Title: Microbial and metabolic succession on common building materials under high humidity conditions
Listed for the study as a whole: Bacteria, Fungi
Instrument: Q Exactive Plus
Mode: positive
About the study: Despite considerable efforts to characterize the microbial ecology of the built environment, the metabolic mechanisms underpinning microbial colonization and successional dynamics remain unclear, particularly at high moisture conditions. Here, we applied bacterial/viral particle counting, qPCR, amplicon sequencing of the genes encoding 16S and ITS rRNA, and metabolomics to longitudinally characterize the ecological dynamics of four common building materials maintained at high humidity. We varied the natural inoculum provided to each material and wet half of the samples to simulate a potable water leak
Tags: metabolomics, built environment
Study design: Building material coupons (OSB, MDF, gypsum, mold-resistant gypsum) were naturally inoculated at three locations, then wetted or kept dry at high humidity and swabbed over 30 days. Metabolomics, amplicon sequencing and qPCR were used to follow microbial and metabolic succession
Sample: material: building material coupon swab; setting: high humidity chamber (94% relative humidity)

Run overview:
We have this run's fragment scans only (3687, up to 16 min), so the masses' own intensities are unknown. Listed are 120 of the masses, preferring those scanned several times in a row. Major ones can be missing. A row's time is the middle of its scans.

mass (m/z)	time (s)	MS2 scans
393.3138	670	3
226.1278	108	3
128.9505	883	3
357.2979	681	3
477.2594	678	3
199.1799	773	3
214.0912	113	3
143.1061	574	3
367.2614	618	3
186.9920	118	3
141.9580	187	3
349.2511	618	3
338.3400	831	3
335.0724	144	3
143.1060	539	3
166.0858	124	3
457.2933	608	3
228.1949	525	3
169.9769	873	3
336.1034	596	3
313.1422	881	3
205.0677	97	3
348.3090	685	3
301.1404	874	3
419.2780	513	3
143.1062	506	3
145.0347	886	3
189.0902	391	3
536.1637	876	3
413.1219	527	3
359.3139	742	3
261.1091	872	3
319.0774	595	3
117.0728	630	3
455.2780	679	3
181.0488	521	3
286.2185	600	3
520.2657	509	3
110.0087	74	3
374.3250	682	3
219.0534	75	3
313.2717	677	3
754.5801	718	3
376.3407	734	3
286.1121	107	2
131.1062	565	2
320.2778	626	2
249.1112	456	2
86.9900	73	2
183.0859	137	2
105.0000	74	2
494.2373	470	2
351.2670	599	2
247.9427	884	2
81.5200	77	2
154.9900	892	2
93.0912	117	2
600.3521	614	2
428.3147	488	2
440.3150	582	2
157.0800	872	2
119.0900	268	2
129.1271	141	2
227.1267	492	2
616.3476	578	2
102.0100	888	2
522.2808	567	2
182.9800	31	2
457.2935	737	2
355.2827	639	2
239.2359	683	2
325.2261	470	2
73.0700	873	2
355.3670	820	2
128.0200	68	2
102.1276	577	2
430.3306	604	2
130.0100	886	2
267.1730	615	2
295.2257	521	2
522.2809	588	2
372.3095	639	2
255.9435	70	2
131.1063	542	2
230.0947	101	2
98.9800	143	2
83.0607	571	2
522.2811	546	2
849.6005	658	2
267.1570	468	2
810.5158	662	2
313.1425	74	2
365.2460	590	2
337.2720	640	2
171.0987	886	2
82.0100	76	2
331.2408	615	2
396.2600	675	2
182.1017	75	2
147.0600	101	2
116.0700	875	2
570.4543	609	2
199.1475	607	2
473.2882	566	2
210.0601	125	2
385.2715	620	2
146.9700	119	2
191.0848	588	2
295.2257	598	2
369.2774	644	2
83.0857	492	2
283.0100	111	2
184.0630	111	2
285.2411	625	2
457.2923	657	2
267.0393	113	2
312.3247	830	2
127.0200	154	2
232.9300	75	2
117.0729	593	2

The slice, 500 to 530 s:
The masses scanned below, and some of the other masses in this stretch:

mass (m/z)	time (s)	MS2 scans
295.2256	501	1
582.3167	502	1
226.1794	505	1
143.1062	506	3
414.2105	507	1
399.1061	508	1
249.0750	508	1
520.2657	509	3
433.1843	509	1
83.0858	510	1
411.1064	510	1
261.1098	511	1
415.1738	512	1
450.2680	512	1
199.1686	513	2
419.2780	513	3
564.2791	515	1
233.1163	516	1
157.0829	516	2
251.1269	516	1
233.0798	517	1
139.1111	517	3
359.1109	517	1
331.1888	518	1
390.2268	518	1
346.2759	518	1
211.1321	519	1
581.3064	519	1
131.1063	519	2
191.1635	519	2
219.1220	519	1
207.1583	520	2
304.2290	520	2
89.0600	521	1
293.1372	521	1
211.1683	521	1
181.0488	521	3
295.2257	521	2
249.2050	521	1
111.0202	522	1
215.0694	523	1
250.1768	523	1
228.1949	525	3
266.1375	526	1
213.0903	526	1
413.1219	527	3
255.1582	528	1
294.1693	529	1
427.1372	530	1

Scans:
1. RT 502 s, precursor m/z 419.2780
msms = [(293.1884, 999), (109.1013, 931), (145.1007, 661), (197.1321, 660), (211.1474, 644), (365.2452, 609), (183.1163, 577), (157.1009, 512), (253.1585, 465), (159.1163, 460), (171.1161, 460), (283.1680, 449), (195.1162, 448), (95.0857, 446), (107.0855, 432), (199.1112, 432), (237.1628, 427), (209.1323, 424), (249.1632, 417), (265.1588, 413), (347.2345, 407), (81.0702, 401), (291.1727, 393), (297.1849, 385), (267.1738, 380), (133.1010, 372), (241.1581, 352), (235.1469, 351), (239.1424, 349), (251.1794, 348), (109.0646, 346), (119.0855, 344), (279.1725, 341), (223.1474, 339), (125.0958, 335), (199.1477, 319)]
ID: Likely formula C25H38O5 ([M+H]+, ion C25H39O5+). Estimated probability 0.73.
Peak assignments:
- 365.2452 C25H33O2+ loss of 3 H2O
- 347.2345 C25H31O+
- 241.1581 C17H21O+ loss of C8H18O4
- 223.1474 C17H19+
- 211.1474 C16H19+
- 209.1323 C16H17+
- 199.1477 C15H19+
- 199.1112 C14H15O+
- 197.1321 C15H17+
- 195.1162 C15H15+
- 183.1163 C14H15+
- 171.1161 C13H15+
- 159.1163 C12H15+
- 157.1009 C12H13+
- 145.1007 C11H13+
- 133.1010 C10H13+
- 125.0958 C8H13O+
- 119.0855 C9H11+
- 109.1013 C8H13+
- 109.0646 C7H9O+
- 107.0855 C8H11+
- 95.0857 C7H11+
- 81.0702 C6H9+

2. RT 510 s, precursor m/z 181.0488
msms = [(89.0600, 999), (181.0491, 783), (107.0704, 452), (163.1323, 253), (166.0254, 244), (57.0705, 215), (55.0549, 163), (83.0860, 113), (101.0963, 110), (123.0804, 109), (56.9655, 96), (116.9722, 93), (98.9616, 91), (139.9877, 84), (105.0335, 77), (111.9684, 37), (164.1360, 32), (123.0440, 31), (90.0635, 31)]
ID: Ion formula probably C9H9O4+. A better scan would help confirm this.

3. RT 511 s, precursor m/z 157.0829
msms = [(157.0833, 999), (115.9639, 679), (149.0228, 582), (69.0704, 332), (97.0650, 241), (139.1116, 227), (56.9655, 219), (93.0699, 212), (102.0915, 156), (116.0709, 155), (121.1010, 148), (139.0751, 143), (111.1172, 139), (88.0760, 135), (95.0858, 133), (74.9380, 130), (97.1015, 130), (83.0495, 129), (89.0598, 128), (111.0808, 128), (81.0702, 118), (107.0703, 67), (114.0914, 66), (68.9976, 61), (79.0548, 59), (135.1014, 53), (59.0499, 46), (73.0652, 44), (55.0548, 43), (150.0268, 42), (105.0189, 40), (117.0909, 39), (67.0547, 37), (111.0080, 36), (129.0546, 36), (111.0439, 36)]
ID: Ion formula probably C6H14NaO3+. This spectrum alone may not be enough to confirm it. Much of the strong signal is not assigned to this ion.

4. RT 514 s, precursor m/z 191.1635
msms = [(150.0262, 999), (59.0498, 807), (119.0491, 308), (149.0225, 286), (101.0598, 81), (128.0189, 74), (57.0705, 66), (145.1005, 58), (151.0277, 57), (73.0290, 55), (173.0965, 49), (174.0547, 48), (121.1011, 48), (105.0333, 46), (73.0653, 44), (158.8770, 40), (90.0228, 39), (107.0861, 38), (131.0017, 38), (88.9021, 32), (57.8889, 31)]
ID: Ion formula probably C10H23O3+. Much of the strong signal is not assigned to this ion.

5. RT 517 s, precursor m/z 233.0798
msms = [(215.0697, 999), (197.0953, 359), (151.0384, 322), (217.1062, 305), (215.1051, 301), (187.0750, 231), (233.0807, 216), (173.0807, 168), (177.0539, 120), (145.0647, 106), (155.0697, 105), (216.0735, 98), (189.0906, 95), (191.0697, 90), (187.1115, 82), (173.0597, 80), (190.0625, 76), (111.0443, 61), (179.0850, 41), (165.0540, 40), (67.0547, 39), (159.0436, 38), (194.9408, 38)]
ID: Composition C13H13O4+; not identified further. Possibly formed in the source. Estimated probability 0.99.
Peak assignments:
- 233.0807 precursor
- 215.0697 C13H11O3+ loss of H2O
- 191.0697 C11H11O3+ loss of C2H2O
- 189.0906 C12H13O2+ loss of CO2
- 187.0750 C12H11O2+ loss of CH2O2
- 177.0539 C10H9O3+ loss of C3H4O
- 173.0597 C11H9O2+ loss of C2H4O2
- 165.0540 C9H9O3+ loss of C4H4O
- 151.0384 C8H7O3+ loss of C5H6O
- 145.0647 C10H9O+ loss of C3H4O3
- 111.0443 C6H7O2+ loss of C7H6O2

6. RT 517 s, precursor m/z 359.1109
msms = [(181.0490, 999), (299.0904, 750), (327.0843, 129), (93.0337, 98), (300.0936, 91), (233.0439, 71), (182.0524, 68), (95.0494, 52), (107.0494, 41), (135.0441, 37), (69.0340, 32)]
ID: Likely formula C19H18O7 ([M+H]+, ion C19H19O7+). Estimated probability 0.76.
Peak assignments:
- 327.0843 C18H15O6+ loss of CH4O
- 299.0904 C17H15O5+ loss of C2H4O2
- 233.0439 C12H9O5+ loss of C7H10O2
- 181.0490 C9H9O4+ loss of C10H10O3
- 107.0494 C7H7O+
- 95.0494 C6H7O+
- 93.0337 C6H5O+

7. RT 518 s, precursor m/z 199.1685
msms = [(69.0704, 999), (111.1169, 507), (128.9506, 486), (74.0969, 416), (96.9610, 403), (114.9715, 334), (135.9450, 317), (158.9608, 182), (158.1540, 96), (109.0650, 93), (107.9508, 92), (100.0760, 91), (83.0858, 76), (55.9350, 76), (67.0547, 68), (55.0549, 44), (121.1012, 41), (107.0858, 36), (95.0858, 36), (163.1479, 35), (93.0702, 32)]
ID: Likely formula C12H22O2 ([M+H]+, ion C12H23O2+). Much of the strong signal is not assigned to this ion.

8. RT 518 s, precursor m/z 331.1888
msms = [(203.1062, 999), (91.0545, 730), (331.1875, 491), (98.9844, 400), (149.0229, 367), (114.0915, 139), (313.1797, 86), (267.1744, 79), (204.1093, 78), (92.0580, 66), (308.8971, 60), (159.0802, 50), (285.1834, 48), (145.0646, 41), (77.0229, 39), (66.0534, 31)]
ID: [M+H]+ of C20H26O4, probably 15-Hydroxy-7-oxodehydroabietic acid, CC(C)(O)c1ccc2c(c1)C(=O)CC1C(C)(C(=O)O)CCCC21C. Estimated probability 0.72. Likely class: Prenol lipids.
Peak assignments:
- 331.1875 precursor
- 313.1797 C20H25O3+ loss of H2O
- 285.1834 C19H25O2+ loss of CH2O2
- 267.1744 C19H23O+ loss of CH2O2 + H2O
- 203.1062 C13H15O2+ loss of C7H12O2
- 159.0802 C11H11O+ loss of C9H16O3
- 149.0229 C8H5O3+ loss of C12H22O
- 145.0646 C10H9O+ loss of C10H18O3
- 91.0545 C7H7+
Candidates for C20H26O4 [M+H]+, with the chance of each:
- 0.72 15-Hydroxy-7-oxodehydroabietic acid, CC(C)(O)c1ccc2c(c1)C(=O)CC1C(C)(C(=O)O)CCCC21C
- 0.28 other

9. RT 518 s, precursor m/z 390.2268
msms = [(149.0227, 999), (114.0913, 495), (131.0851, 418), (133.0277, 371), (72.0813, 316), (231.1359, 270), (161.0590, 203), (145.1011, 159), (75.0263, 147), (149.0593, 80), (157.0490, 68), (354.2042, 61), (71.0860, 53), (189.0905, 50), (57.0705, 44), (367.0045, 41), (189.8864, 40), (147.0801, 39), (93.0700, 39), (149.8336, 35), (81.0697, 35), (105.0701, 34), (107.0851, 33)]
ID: Composition C22H32NO5+; not identified further. Estimated probability 0.99.
Peak assignments:
- 354.2042 C22H28NO3+ loss of 2 H2O
- 189.0905 C12H13O2+
- 161.0590 C10H9O2+
- 157.0490 C7H9O4+
- 149.0593 C9H9O2+
- 149.0227 C8H5O3+
- 145.1011 C11H13+
- 133.0277 C8H5O2+
- 131.0851 C10H11+
- 114.0913 C6H12NO+
- 72.0813 C4H10N+
- 71.0860 C5H11+
- 57.0705 C4H9+

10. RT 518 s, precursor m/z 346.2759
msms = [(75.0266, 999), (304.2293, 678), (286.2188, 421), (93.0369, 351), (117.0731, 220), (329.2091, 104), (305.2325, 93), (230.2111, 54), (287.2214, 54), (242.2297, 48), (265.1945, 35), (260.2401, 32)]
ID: Formula candidates: C19H40NO2S+ 0.24. Neutral losses: C3H6 to 304.2293.

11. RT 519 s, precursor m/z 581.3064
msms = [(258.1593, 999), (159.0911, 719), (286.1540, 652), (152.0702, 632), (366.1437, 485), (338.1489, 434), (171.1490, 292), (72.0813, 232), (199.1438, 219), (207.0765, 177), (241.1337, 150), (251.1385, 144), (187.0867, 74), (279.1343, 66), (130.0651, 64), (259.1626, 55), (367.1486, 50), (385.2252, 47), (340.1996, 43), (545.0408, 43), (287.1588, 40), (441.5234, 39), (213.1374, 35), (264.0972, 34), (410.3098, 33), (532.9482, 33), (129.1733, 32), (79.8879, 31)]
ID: Likely formula C30H40N6O6 ([M+H]+, ion C30H41N6O6+). Estimated probability 0.71.
Peak assignments:
- 366.1437 C20H20N3O4+
- 338.1489 C19H20N3O3+
- 286.1540 C16H20N3O2+
- 258.1593 C15H20N3O+
- 251.1385 C13H19N2O3+
- 241.1337 C15H17N2O+
- 207.0765 C10H11N2O3+
- 199.1438 C10H19N2O2+
- 187.0867 C11H11N2O+
- 171.1490 C9H19N2O+
- 159.0911 C10H11N2+
- 152.0702 C8H10NO2+
- 130.0651 C9H8N+
- 72.0813 C4H10N+

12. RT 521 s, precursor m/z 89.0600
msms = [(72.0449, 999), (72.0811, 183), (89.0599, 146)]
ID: Composition C4H9O2+; not identified further. A better scan would help confirm this. Much of the strong signal is not assigned to this ion.

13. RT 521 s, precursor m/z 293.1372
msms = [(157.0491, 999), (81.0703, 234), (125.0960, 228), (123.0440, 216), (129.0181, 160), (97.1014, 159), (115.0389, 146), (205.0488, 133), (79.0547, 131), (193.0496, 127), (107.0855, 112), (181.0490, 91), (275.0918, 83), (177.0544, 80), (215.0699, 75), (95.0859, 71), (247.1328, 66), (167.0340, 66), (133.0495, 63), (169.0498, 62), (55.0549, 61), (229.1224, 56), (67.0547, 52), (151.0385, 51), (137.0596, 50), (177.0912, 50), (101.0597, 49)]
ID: Tentatively curvularin, CC1CCCCCC(=O)c2c(O)cc(O)cc2CC(=O)O1 (C16H20O5, [M+H]+). Estimated probability 0.52.
Peak assignments:
- 247.1328 C15H19O3+ loss of CH2O2
- 229.1224 C15H17O2+ loss of CH2O2 + H2O
- 215.0699 C13H11O3+
- 205.0488 C11H9O4+ loss of C5H12O
- 193.0496 C10H9O4+ loss of C6H12O
- 181.0490 C9H9O4+ loss of C7H12O
- 177.0912 C11H13O2+ loss of C5H8O3
- 177.0544 C10H9O3+ loss of C6H12O2
- 169.0498 C8H9O4+ loss of C8H12O
- 167.0340 C8H7O4+ loss of C8H14O
- 157.0491 C7H9O4+ loss of C9H12O
- 151.0385 C8H7O3+ loss of C8H14O2
- 137.0596 C8H9O2+ loss of C8H12O3
- 133.0495 C5H9O4+ loss of C11H12O
- 129.0181 C5H5O4+ loss of C11H16O
- 125.0960 C8H13O+ loss of C8H8O4
- 123.0440 C7H7O2+ loss of C9H14O3
- 115.0389 C5H7O3+ loss of C11H14O2
- 107.0855 C8H11+ loss of C8H10O5
- 101.0597 C5H9O2+ loss of C11H12O3
- 97.1014 C7H13+ loss of C9H8O5
- 95.0859 C7H11+ loss of C9H10O5
- 81.0703 C6H9+
- 79.0547 C6H7+
- 67.0547 C5H7+
- 55.0549 C4H7+
Candidates for C16H20O5 [M+H]+, with the chance of each:
- 0.52 curvularin, CC1CCCCCC(=O)c2c(O)cc(O)cc2CC(=O)O1
- 0.48 other

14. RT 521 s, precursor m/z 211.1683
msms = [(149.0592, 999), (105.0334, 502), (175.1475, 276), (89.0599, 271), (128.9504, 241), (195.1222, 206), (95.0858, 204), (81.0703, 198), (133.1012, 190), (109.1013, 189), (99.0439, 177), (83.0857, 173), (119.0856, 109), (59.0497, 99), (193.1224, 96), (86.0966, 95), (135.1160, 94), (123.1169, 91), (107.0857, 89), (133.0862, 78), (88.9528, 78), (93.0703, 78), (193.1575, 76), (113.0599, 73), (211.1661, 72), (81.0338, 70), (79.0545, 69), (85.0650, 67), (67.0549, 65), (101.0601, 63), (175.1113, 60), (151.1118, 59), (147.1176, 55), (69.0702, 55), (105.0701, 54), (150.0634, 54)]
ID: Likely formula C13H22O2 ([M+H]+, ion C13H23O2+).

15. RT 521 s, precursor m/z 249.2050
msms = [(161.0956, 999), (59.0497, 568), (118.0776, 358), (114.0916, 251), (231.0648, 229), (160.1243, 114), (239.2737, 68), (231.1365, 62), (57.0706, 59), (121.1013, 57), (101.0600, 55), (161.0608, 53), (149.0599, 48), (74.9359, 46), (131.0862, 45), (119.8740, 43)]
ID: By mass alone: 59.0497 C3H7O+, 57.0706 C4H9+.

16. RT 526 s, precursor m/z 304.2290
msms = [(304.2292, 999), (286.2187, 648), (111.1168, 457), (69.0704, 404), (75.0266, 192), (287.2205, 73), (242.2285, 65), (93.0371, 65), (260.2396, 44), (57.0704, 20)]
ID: Formula candidates: C16H34NO2S+ 0.57. The first would be C16H33NO2S as [M+H]+. Assuming C16H34NO2S+: assigned product ions: 286.2187 C16H32NOS+, 260.2396 C15H34NS+, 111.1168 C8H15+, 93.0371 C3H9OS+, 75.0266 C3H7S+, 69.0704 C5H9+. Neutral losses: H2O to 286.2187.

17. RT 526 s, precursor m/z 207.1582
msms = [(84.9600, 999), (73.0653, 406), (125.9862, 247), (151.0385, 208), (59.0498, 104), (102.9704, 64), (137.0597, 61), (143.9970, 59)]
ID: Likely formula C10H22O4 ([M+H]+, ion C10H23O4+). Much of the strong signal is not assigned to this ion.

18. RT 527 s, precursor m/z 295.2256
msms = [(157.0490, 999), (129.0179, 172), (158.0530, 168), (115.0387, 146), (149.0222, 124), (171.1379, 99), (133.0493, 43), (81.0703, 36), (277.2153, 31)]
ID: Composition C18H31O3+; not identified further. A better scan would help confirm this. Much of the strong signal is not assigned to this ion.

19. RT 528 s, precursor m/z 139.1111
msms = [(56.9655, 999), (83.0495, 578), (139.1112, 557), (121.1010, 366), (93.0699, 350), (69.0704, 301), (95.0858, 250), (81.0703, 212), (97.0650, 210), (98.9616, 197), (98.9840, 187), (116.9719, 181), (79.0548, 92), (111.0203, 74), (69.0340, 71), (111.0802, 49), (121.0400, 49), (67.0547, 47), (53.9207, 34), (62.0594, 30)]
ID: Composition C9H15O+; not identified further. Estimated probability 0.92.
Peak assignments:
- 139.1112 precursor
- 121.1010 C9H13+ loss of H2O
- 111.0802 C7H11O+ loss of C2H4
- 97.0650 C6H9O+ loss of C3H6
- 95.0858 C7H11+ loss of C2H4O
- 93.0699 C7H9+ loss of C2H6O
- 83.0495 C5H7O+ loss of C4H8
- 81.0703 C6H9+ loss of C3H6O
- 79.0548 C6H7+ loss of C3H8O
- 69.0704 C5H9+ loss of C4H6O
- 69.0340 C4H5O+ loss of C5H10
- 67.0547 C5H7+ loss of C4H8O

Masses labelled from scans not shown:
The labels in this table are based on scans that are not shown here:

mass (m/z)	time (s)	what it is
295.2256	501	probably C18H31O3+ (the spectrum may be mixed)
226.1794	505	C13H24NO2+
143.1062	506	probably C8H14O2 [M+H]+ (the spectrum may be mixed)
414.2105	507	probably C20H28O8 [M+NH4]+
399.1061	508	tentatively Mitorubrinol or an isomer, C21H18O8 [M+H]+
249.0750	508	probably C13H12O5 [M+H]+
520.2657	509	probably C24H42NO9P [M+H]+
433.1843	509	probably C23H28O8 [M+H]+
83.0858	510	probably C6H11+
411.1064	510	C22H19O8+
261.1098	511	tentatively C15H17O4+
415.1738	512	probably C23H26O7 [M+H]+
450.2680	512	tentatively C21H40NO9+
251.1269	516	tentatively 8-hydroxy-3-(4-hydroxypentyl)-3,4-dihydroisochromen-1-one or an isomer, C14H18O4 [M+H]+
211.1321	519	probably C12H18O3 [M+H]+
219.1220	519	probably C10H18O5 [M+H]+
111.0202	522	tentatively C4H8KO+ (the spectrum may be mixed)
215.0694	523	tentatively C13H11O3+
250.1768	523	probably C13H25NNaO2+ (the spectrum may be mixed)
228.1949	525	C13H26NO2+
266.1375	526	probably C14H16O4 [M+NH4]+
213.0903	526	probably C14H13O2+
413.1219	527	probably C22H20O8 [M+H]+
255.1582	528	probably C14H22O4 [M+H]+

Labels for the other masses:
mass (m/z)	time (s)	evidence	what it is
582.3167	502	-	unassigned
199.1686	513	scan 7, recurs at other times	probably C12H22O2 [M+H]+ (the spectrum may be mixed) (perhaps background, or a peak's tail)
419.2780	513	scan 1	probably C25H38O5 [M+H]+
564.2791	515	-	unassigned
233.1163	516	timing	probably [M+H-H2O]+ of the molecule that gives 251.1269 (C14H18O4)
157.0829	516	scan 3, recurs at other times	tentatively C6H14NaO3+ (the spectrum may be mixed) (perhaps background, or a peak's tail)
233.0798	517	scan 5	C13H13O4+
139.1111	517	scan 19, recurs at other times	C9H15O+ (perhaps background, or a peak's tail)
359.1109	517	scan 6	probably C19H18O7 [M+H]+
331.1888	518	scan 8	likely 15-Hydroxy-7-oxodehydroabietic acid, C20H26O4 [M+H]+
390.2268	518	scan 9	C22H32NO5+
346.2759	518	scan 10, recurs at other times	unassigned (perhaps background, or a peak's tail)
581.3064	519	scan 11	probably C30H40N6O6 [M+H]+
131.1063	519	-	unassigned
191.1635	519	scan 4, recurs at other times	tentatively C10H23O3+ (the spectrum may be mixed) (perhaps background, or a peak's tail)
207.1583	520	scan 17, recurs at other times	probably C10H22O4 [M+H]+ (the spectrum may be mixed) (perhaps background, or a peak's tail)
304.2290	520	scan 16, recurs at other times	unassigned (perhaps background, or a peak's tail)
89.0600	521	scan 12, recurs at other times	probably C4H9O2+ (the spectrum may be mixed) (perhaps background, or a peak's tail)
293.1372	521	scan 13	tentatively curvularin, C16H20O5 [M+H]+
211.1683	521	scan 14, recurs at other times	probably C13H22O2 [M+H]+ (perhaps background, or a peak's tail)
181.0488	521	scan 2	tentatively C9H9O4+
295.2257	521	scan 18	probably C18H31O3+ (the spectrum may be mixed)
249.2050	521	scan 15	unassigned
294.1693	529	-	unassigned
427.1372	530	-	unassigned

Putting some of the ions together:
- At 516 s, 2 masses probably come from one molecule, tentatively 8-hydroxy-3-(4-hydroxypentyl)-3,4-dihydroisochromen-1-one or an isomer (C14H18O4): 251.1269 [M+H]+ and 233.1163 [M+H-H2O]+.